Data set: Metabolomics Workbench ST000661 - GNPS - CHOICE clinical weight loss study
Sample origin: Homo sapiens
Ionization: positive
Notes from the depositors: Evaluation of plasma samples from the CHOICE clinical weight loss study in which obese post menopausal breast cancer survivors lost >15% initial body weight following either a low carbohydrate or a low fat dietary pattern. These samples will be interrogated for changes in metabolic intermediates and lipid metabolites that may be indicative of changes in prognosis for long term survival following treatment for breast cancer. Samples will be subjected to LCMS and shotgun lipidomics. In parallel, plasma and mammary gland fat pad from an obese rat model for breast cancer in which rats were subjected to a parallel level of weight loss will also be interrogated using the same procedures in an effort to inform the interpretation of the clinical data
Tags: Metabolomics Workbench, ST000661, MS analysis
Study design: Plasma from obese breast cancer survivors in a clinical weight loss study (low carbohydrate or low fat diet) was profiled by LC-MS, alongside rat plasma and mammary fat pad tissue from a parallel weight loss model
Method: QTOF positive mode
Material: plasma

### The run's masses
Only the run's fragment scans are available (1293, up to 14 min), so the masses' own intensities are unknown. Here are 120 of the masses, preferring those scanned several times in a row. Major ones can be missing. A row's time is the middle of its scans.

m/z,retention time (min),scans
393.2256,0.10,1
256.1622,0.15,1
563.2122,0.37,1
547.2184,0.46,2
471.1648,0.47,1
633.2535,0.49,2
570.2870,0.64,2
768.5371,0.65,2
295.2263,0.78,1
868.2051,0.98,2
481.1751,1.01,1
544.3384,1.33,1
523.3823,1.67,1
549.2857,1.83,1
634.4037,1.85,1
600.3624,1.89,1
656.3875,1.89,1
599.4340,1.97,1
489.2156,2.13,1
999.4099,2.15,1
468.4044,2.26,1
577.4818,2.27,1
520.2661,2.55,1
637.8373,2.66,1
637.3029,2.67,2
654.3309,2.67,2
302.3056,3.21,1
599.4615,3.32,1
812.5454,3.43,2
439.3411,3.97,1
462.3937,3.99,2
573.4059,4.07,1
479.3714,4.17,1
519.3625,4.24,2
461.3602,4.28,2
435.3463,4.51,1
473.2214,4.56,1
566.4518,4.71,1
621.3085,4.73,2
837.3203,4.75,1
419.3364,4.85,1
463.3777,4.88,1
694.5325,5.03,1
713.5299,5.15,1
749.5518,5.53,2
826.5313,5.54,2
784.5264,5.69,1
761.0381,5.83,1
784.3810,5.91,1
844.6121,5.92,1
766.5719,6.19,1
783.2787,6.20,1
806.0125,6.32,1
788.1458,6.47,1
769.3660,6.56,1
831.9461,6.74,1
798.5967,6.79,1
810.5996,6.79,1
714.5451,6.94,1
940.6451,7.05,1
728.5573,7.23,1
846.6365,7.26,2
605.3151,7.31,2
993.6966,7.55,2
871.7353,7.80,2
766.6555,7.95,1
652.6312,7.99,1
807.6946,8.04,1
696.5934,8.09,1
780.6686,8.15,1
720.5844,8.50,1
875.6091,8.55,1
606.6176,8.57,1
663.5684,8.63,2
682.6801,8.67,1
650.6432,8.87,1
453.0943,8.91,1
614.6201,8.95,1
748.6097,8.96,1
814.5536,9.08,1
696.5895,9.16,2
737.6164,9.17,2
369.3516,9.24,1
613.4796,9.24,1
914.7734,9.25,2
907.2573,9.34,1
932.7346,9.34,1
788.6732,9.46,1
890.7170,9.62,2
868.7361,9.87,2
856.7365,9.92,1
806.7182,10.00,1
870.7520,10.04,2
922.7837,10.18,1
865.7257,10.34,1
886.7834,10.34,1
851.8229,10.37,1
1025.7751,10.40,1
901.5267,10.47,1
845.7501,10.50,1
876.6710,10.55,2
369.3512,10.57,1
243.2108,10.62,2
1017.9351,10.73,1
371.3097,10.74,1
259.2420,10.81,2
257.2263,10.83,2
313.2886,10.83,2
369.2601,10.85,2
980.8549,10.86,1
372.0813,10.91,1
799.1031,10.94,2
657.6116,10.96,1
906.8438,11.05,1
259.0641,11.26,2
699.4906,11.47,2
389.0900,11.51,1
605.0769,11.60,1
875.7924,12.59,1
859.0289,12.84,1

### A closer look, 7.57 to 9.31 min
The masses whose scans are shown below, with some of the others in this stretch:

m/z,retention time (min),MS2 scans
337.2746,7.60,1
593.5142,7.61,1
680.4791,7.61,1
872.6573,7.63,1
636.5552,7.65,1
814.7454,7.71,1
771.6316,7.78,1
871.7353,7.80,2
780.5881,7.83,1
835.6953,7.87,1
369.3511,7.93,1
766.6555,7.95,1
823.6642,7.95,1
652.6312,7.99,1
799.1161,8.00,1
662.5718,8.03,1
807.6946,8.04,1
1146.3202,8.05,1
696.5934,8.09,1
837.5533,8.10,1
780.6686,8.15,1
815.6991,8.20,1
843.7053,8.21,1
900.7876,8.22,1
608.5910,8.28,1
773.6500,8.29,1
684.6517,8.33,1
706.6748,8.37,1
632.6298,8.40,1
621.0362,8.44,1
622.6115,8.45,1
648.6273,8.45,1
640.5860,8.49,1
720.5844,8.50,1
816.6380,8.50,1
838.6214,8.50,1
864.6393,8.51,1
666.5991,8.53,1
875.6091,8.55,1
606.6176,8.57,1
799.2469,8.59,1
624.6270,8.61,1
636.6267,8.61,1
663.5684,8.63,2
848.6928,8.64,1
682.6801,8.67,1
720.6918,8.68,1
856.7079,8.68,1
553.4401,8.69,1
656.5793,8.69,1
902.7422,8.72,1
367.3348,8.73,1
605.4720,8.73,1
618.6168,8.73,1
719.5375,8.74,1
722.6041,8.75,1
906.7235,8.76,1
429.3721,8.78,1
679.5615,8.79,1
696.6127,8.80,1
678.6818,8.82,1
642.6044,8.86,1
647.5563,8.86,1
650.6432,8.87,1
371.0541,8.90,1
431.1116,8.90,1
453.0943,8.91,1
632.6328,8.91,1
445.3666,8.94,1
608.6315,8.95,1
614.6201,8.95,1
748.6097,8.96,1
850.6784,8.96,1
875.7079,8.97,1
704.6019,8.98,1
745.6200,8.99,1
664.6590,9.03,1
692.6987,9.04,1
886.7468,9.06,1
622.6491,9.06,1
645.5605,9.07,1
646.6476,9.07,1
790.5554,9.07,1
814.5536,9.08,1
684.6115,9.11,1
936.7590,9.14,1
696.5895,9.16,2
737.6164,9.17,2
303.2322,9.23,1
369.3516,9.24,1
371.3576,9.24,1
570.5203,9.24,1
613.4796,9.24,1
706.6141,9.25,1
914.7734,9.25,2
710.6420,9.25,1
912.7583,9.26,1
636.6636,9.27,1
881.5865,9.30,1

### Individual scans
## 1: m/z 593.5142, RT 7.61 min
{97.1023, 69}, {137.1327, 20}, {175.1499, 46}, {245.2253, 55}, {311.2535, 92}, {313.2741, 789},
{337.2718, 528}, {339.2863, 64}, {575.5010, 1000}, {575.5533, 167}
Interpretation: Likely formula C37H68O5 ([M+H]+, ion C37H69O5+). (p = 0.99). Likely class: Glycerolipids.
Fragment ions:
245.2253: C18H29+
313.2741: C19H37O3+
337.2718: C21H37O3+
575.5010: C37H67O4+ (H2O lost)

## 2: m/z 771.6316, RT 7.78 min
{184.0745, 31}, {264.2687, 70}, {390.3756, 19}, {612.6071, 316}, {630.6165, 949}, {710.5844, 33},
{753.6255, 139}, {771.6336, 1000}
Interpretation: Likely formula C44H87N2O6P ([M+H]+, ion C44H88N2O6P+). (p = 0.99). Likely class: Organic phosphoric acids and derivatives.
Fragment ions:
264.2687: C18H34N+
612.6071: C42H78NO+
630.6165: C42H80NO2+
753.6255: C44H86N2O5P+ (H2O lost)
771.6336: precursor

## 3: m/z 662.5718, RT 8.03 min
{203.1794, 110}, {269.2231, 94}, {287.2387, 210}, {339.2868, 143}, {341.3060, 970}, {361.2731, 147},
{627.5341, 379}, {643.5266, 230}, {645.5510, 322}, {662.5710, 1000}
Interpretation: [M+NH4]+ of DG 18:0_20:4, C41H72O5 (rule-based lipid annotation). Chain lengths come from the fragments; sn-positions and double-bond positions are open.
Fragment ions:
203.1794: C15H23+
341.3060: C21H41O3+
361.2731: C23H37O3+
627.5341: C41H71O4+ (H2O + NH3 lost)
662.5710: precursor

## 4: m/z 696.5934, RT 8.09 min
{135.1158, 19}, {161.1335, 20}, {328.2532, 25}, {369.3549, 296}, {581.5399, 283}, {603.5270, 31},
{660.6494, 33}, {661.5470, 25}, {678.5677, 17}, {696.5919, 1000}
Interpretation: Tentative composition C45H78NO4+.

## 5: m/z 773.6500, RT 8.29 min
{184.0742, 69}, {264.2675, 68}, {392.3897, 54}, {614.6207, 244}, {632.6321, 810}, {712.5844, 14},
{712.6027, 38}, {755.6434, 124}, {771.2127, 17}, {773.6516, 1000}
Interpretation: Ion formula C44H90N2O6P+; adduct and structure open. (p = 1.00). Likely class: Organic phosphoric acids and derivatives.
Fragment ions:
184.0742: C5H15NO4P+
264.2675: C18H34N+
392.3897: C26H50NO+
614.6207: C42H80NO+
632.6321: C42H82NO2+
712.6027: C42H83NO5P+ (C2H7NO lost)
755.6434: C44H88N2O5P+ (H2O lost)
773.6516: precursor

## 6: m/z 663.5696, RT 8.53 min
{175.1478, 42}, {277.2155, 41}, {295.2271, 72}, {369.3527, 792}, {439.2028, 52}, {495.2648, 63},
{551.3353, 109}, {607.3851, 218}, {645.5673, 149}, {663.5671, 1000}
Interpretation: Likely formula C45H74O3 ([M+H]+, ion C45H75O3+). (p = 0.94). Likely class: Steroids and steroid derivatives.
Fragment ions:
175.1478: C13H19+
277.2155: C18H29O2+
295.2271: C18H31O3+
369.3527: C27H45+
663.5671: precursor

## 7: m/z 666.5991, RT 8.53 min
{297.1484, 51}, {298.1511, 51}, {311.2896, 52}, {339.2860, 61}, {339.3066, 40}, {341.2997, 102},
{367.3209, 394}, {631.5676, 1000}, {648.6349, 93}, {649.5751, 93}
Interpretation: Likely formula C41H76O5 ([M+NH4]+, ion C41H80NO5+). (p = 0.98). Likely class: Glycerolipids.
Fragment ions:
339.3066: C25H39+
367.3209: C23H43O3+
631.5676: C41H75O4+ (H2O + NH3 lost)
649.5751: C41H77O5+ (NH3 lost)

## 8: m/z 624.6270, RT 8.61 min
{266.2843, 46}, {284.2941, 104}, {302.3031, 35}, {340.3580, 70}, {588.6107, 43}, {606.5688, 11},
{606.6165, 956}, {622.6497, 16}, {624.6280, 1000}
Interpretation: Lipid Cer 40:0;O2 (C40H81NO3, [M+H]+), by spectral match. Belongs to ceramide.
Fragment ions:
266.2843: C18H36N+
284.2941: C18H38NO+
340.3580: C22H46NO+
588.6107: C40H78NO+ (2 H2O lost)
606.6165: C40H80NO2+ (H2O lost)
624.6280: precursor

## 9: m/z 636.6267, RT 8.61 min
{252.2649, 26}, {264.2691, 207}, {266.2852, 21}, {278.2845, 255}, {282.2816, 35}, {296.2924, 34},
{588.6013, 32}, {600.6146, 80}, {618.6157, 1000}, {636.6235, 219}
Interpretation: Likely formula C41H81NO3 ([M+H]+, ion C41H82NO3+). (p = 0.99). Likely class: Sphingolipids.
Fragment ions:
264.2691: C18H34N+
278.2845: C19H36N+
618.6157: C41H80NO2+ (H2O lost)
636.6235: precursor

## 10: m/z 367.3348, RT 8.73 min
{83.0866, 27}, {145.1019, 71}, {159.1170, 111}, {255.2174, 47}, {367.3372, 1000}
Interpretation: Tentative composition C27H43+. (p = 0.84).
Fragment ions:
145.1019: C11H13+
159.1170: C12H15+
367.3372: precursor
Chance of each structure:
Cc1c2c(cc3c1CCC1(C)C3CCC1C(C)CCCC(C)C)CCCC2 as [M+H]+: 0.20
7alpha-Hydroxycholesterol, CC(C)CCCC(C)C1CCC2C3C(O)C=C4CC(O)CCC4(C)C3CCC12C as [M+H-2H2O]+: 0.06
none of these: 0.74

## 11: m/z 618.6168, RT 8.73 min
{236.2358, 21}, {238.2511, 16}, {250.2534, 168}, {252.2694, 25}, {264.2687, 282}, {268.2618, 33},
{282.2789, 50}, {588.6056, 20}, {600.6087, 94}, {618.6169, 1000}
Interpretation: Fragments are those of a ceramide. Mass fits Cer 41:1;O2, C41H81NO3, as [M+H-H2O]+. Sum composition; the individual chains are not resolved.
Fragment ions:
250.2534: C17H32N+
252.2694: C17H34N+
264.2687: C18H34N+
282.2789: C18H36NO+
588.6056: C40H78NO+ (CH2O lost)
600.6087: C41H78NO+ (H2O lost)
618.6169: precursor

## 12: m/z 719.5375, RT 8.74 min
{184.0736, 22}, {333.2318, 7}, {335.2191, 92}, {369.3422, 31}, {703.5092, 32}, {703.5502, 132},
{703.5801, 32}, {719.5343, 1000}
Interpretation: Tentative composition C45H76KO4+. Another ion of the same compound would help confirm this.

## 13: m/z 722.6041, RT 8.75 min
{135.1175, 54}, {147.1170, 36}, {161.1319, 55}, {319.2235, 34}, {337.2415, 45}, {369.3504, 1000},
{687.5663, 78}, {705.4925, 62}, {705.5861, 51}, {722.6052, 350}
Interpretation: Likely the lipid CE 20:4;O2 (C47H76O4, [M+NH4]+). A better scan would help confirm this. (p = 0.83).
Fragment ions:
135.1175: C10H15+
161.1319: C12H17+
369.3504: C27H45+
722.6052: precursor

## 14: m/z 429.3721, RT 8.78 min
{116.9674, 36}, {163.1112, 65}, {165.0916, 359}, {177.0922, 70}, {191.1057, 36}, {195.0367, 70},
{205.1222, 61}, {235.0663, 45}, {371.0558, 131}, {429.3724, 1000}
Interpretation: Likely formula C29H48O2 ([M+H]+, ion C29H49O2+). (p = 0.80). Likely class: Prenol lipids.
Fragment ions:
163.1112: C11H15O+
165.0916: C10H13O2+
191.1057: C12H15O2+
205.1222: C13H17O2+
429.3724: precursor
Chance of each structure for C29H48O2 [M+H]+:
Cc1c(C)c2c(c(C)c1O)CCC(C)(C=CCC(C)CCCC(C)CCCC(C)C)O2: 0.25
C=C(C)C(CCC(C)CCCC(C)C)CCC1(C)CCc2c(C)c(O)c(C)c(C)c2O1: 0.03
none of these: 0.72

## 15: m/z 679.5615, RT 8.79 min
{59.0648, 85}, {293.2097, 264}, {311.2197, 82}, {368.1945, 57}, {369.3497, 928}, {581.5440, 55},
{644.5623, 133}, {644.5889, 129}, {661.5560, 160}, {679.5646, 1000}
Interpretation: Tentative composition C45H75O4+. (p = 0.72). Likely class: Steroids and steroid derivatives. A better scan would help confirm this.
Fragment ions:
293.2097: C18H29O3+
369.3497: C27H45+
661.5560: C45H73O3+ (H2O lost)
679.5646: precursor

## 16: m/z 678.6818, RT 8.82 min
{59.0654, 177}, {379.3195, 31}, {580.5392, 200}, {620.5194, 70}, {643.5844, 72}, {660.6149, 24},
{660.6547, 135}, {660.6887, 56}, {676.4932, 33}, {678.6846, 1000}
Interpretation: Likely inorganic or metal-containing ion. (p = 0.80)

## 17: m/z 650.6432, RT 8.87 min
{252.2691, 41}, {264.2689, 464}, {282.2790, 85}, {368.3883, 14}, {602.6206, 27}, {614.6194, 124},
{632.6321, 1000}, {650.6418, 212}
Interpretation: Cer 18:1;O2/24:0, C42H83NO3, [M+H]+; ceramide by its class-specific fragments. Double-bond positions are not determined.
Fragment ions:
252.2691: C17H34N+
264.2689: C18H34N+
282.2790: C18H36NO+
632.6321: C42H82NO2+ (H2O lost)
650.6418: precursor

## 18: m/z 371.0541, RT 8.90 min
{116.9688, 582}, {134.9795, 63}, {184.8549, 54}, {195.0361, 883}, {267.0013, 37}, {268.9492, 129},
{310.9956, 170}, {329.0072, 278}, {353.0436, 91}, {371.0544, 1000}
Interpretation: Likely metal adduct ion. (p = 0.78)

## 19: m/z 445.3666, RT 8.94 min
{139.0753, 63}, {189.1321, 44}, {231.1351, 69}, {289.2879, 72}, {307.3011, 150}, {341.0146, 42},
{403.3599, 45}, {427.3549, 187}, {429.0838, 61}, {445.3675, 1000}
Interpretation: Tentative composition C29H49O3+.

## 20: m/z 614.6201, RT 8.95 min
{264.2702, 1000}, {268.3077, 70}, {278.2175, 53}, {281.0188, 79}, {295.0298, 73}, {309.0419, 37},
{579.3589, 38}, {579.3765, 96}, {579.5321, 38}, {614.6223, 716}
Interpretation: Comes out with scan 17, and the two masses fit one molecule, C42H83NO3, as [M+H]+ there and [M+H-2H2O]+ here. So this ion is probably C42H80NO+.

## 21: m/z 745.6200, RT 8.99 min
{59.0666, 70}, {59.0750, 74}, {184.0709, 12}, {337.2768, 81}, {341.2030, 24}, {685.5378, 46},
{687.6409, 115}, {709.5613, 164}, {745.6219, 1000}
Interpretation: Tentative composition C42H86N2O6P+.

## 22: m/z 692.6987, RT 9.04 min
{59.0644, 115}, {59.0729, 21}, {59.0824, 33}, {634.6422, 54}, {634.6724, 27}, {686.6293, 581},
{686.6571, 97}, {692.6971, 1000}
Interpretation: Likely inorganic or metal-containing ion. (p = 0.80)

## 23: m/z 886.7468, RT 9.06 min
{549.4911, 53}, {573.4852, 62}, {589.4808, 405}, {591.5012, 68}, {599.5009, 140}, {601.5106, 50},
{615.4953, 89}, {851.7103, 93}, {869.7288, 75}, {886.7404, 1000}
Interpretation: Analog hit: TG 51:4 | [M+NH4]+ | delta +27.9949 | +CO. Ion C55H100NO7+, neutral C55H96O7. The formula is firmer than the structure.
Fragment ions:
549.4911: C38H63NO+•
573.4852: C37H65O4+
589.4808: C37H65O5+
591.5012: C37H67O5+
599.5009: C39H67O4+
615.4953: C39H67O5+
886.7404: precursor

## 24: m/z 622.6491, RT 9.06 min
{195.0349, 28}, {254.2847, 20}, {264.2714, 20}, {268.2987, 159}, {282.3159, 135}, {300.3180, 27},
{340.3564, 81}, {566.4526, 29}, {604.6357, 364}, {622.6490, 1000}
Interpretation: Likely formula C41H83NO2 ([M+H]+, ion C41H84NO2+). (p = 0.96).
Fragment ions:
254.2847: C17H36N+
268.2987: C18H38N+
282.3159: C19H40N+
340.3564: C22H46NO+
604.6357: C41H82NO+ (H2O lost)
622.6490: precursor
Chance of each structure for C41H83NO2 [M+H]+:
CCCCCCCCCCCCCCCCCCCCCCC(=O)NC(C)C(O)CCCCCCCCCCCCCCC (in silico): 0.11
none of these: 0.89

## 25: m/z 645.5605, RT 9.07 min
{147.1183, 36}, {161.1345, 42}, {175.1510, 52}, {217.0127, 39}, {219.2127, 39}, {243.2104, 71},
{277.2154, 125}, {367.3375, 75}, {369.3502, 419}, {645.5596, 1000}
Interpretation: Tentatively the lipid CE 18:4 (C45H72O2, [M+H]+). (p = 0.59).
Fragment ions:
243.2104: C18H27+
277.2154: C18H29O2+
367.3375: C27H43+
369.3502: C27H45+
645.5596: precursor

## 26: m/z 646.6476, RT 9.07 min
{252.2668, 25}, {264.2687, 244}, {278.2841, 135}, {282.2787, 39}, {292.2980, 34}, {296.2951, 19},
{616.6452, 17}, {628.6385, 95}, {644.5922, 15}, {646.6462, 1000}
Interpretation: Ion formula C43H84NO2+; adduct and structure open. (p = 0.99). Likely class: Sphingolipids.
Fragment ions:
264.2687: C18H34N+
278.2841: C19H36N+
282.2787: C18H36NO+
296.2951: C19H38NO+
628.6385: C43H82NO+ (H2O lost)
646.6462: precursor

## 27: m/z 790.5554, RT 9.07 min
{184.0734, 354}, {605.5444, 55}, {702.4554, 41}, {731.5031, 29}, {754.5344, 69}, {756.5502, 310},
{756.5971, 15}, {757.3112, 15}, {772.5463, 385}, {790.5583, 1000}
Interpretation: Tentative composition C42H81NO10P+. (p = 0.69).
Fragment ions:
184.0734: C5H15NO4P+
754.5344: C42H77NO8P+ (2 H2O lost)
772.5463: C42H79NO9P+ (H2O lost)
790.5583: precursor

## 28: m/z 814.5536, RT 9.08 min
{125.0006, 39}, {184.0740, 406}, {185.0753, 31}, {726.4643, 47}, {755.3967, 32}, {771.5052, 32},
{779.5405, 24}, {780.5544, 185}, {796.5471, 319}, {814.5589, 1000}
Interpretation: Tentative composition C44H81NO10P+. (p = 0.83). Likely class: Glycerophospholipids.
Fragment ions:
125.0006: C2H6O4P+
184.0740: C5H15NO4P+
796.5471: C44H79NO9P+ (H2O lost)
814.5589: precursor

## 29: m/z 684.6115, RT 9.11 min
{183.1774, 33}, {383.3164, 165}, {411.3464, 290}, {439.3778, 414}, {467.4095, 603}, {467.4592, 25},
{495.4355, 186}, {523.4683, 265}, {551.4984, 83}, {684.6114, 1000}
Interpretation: triacylglycerol; TG 38:0; C41H78O6; [M+NH4]+. Only the total of carbons and double bonds is known.
Fragment ions:
383.3164: C23H43O4+
411.3464: C25H47O4+
439.3778: C27H51O4+
467.4095: C29H55O4+
684.6114: precursor

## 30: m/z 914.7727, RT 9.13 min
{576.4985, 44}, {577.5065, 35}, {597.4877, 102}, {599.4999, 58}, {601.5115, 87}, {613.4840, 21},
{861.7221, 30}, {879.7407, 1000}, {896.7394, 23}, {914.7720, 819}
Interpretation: Losses from the precursor: H2O + NH3 to 879.7407. No confident formula. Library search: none.

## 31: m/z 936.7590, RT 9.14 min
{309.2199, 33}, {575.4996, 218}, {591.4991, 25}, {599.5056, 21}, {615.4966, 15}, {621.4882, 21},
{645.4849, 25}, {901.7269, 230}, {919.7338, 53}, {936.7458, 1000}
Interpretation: Ion formula C57H103NNaO7+; adduct and structure open. Another ion of the same compound would help confirm this. (p = 0.96).
Fragment ions:
575.4996: C35H68NaO4+
599.5056: C39H67O4+
621.4882: C39H66NaO4+
919.7338: C57H100NaO7+ (NH3 lost)

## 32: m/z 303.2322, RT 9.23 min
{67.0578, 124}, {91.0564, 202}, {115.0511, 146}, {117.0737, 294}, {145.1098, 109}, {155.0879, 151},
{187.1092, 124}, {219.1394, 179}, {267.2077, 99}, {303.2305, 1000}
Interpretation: Tentative composition C20H31O2+.

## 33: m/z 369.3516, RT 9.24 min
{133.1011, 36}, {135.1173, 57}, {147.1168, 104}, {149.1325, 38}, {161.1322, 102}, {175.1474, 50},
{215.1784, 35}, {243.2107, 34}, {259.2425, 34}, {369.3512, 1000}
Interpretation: Ion formula C27H45+; adduct and structure open. (p = 1.00). Likely class: Steroids and steroid derivatives.
Fragment ions:
133.1011: C10H13+
135.1173: C10H15+
147.1168: C11H15+
149.1325: C11H17+
161.1322: C12H17+
175.1474: C13H19+
215.1784: C16H23+
243.2107: C18H27+
259.2425: C19H31+
369.3512: precursor

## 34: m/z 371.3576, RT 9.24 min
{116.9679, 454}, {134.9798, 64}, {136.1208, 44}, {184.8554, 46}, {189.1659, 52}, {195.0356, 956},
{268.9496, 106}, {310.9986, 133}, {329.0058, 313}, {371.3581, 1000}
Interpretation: Tentative composition C27H45+. What was isolated is the M+2 isotope of that ion.

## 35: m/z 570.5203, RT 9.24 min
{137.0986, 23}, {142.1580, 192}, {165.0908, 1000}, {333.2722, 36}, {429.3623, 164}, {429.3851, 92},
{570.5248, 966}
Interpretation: Ion formula C38H68NO2+; adduct and structure open. (p = 0.94).
Fragment ions:
165.0908: C10H13O2+
429.3623: C28H47NO2+•
570.5248: precursor

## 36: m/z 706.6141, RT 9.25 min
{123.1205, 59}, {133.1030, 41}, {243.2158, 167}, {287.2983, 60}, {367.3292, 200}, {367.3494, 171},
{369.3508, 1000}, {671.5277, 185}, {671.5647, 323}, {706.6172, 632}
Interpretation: Ion formula C47H80NO3+; adduct and structure open. A better scan would help confirm this.

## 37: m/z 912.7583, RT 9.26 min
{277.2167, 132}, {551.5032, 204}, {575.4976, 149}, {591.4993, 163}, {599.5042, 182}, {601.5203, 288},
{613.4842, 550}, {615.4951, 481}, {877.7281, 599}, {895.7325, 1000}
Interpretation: Ion formula C57H102NO7+; adduct and structure open. (p = 0.98). Likely class: Glycerolipids.
Fragment ions:
277.2167: C18H29O2+
551.5032: C35H67O4+
591.4993: C37H67O5+
599.5042: C39H67O4+
601.5203: C39H69O4+
613.4842: C39H65O5+
615.4951: C39H67O5+
877.7281: C57H97O6+ (H2O + NH3 lost)

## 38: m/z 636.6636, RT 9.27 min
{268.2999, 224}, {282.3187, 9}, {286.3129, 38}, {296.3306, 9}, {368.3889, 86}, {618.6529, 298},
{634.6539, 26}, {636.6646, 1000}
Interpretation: [M+H]+ of C42H85NO2; a weak lead is N-[(2S,3R)-3-hydroxyoctadecan-2-yl]tetracosanamide, CCCCCCCCCCCCCCCCCCCCCCCC(=O)NC(C)C(O)CCCCCCCCCCCCCCC or something close to it. (p = 0.53).
Fragment ions:
268.2999: C18H38N+
368.3889: C24H50NO+
618.6529: C42H84NO+ (H2O lost)
636.6646: precursor

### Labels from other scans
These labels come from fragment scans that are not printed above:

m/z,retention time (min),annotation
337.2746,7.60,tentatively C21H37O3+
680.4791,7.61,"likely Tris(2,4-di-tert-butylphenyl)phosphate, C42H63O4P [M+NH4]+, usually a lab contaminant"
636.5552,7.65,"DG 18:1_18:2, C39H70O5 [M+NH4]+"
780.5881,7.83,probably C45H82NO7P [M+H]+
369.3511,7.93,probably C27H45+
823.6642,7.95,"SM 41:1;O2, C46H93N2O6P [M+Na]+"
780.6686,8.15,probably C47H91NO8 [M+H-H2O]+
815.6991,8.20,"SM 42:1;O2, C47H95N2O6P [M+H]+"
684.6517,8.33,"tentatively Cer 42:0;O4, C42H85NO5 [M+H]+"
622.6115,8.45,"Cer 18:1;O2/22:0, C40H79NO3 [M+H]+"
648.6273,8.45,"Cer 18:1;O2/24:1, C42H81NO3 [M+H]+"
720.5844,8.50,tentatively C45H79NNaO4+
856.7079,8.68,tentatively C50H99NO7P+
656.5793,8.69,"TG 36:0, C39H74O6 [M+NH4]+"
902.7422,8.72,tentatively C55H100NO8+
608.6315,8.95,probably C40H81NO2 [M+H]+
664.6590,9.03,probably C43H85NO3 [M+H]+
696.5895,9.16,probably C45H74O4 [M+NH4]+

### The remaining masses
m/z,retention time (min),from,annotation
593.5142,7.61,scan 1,probably C37H68O5 [M+H]+
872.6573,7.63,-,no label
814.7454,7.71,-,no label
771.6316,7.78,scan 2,probably C44H87N2O6P [M+H]+
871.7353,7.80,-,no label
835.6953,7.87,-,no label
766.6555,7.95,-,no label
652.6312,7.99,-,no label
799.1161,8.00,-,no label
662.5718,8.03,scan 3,"DG 18:0_20:4, C41H72O5 [M+NH4]+"
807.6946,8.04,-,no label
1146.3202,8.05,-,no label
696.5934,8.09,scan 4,tentatively C45H78NO4+
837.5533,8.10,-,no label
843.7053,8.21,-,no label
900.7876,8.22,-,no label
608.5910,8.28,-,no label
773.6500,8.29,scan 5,C44H90N2O6P+
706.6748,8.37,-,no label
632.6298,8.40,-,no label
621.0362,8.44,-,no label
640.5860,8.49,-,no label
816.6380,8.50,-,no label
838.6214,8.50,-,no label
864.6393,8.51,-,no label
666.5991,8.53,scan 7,probably C41H76O5 [M+NH4]+
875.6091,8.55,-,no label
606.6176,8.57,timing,probably [M+H-H2O]+ of the molecule that gives 624.6270 (putatively Cer 40:0;O2)
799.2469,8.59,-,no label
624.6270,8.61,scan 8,"putatively Cer 40:0;O2, C40H81NO3 [M+H]+"
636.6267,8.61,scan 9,probably C41H81NO3 [M+H]+
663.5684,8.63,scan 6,probably C45H74O3 [M+H]+
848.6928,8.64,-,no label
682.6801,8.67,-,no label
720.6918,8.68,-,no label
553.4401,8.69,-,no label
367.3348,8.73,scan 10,tentatively C27H43+
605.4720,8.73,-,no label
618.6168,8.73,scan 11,"Cer 41:1;O2, C41H81NO3 [M+H-H2O]+"
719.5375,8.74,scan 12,tentatively C45H76KO4+
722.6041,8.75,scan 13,"likely CE 20:4;O2, C47H76O4 [M+NH4]+"
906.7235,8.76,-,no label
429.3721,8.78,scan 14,probably C29H48O2 [M+H]+
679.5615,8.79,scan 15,tentatively C45H75O4+
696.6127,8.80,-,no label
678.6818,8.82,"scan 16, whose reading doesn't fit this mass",no label
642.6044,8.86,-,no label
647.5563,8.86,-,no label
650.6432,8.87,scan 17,"Cer 18:1;O2/24:0, C42H83NO3 [M+H]+"
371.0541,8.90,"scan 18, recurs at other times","probably a metal adduct ion (perhaps background, or a peak's tail)"
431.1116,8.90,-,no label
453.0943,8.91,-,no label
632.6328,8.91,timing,probably [M+H-H2O]+ of the molecule that gives 650.6432 (Cer 18:1;O2/24:0)
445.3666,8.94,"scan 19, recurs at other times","tentatively C29H49O3+ (perhaps background, or a peak's tail)"
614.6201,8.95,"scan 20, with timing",probably [M+H-2H2O]+ of the molecule that gives 650.6432 (Cer 18:1;O2/24:0)
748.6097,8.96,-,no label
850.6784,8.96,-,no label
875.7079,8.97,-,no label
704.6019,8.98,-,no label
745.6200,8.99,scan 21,tentatively C42H86N2O6P+
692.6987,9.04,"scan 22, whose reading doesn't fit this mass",no label
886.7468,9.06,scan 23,probably C55H96O7 [M+NH4]+
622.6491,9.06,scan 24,probably C41H83NO2 [M+H]+
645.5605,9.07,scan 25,"tentatively CE 18:4, C45H72O2 [M+H]+"
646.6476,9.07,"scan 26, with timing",probably [M+H-H2O]+ of the molecule that gives 664.6590 (C43H85NO3)
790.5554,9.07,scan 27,tentatively C42H81NO10P+
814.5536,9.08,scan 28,tentatively C44H81NO10P+
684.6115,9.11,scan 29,"TG 38:0, C41H78O6 [M+NH4]+"
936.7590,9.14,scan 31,probably C57H103NNaO7+
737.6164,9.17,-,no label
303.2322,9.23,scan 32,tentatively C20H31O2+
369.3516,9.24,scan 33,C27H45+
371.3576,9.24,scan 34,perhaps an isotope peak of C27H45+
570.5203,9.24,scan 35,C38H68NO2+
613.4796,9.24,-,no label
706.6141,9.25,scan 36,probably C47H80NO3+
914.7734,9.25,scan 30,no label
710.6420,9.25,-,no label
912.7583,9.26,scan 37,C57H102NO7+
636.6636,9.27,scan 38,"tentatively N-[(2S,3R)-3-hydroxyoctadecan-2-yl]tetracosanamide or an isomer, C42H85NO2 [M+H]+"
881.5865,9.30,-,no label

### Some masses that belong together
- At 8.61 min, 2 masses probably come from one molecule, putatively Cer 40:0;O2 (C40H81NO3): 624.6270 [M+H]+ and 606.6176 [M+H-H2O]+.
- At 8.87 min, 3 masses probably come from one molecule, Cer 18:1;O2/24:0 (C42H83NO3): 650.6432 [M+H]+, 632.6328 [M+H-H2O]+ and 614.6201 [M+H-2H2O]+.
- At 9.03 min, 2 masses probably come from one molecule, C43H85NO3: 664.6590 [M+H]+ and 646.6476 [M+H-H2O]+.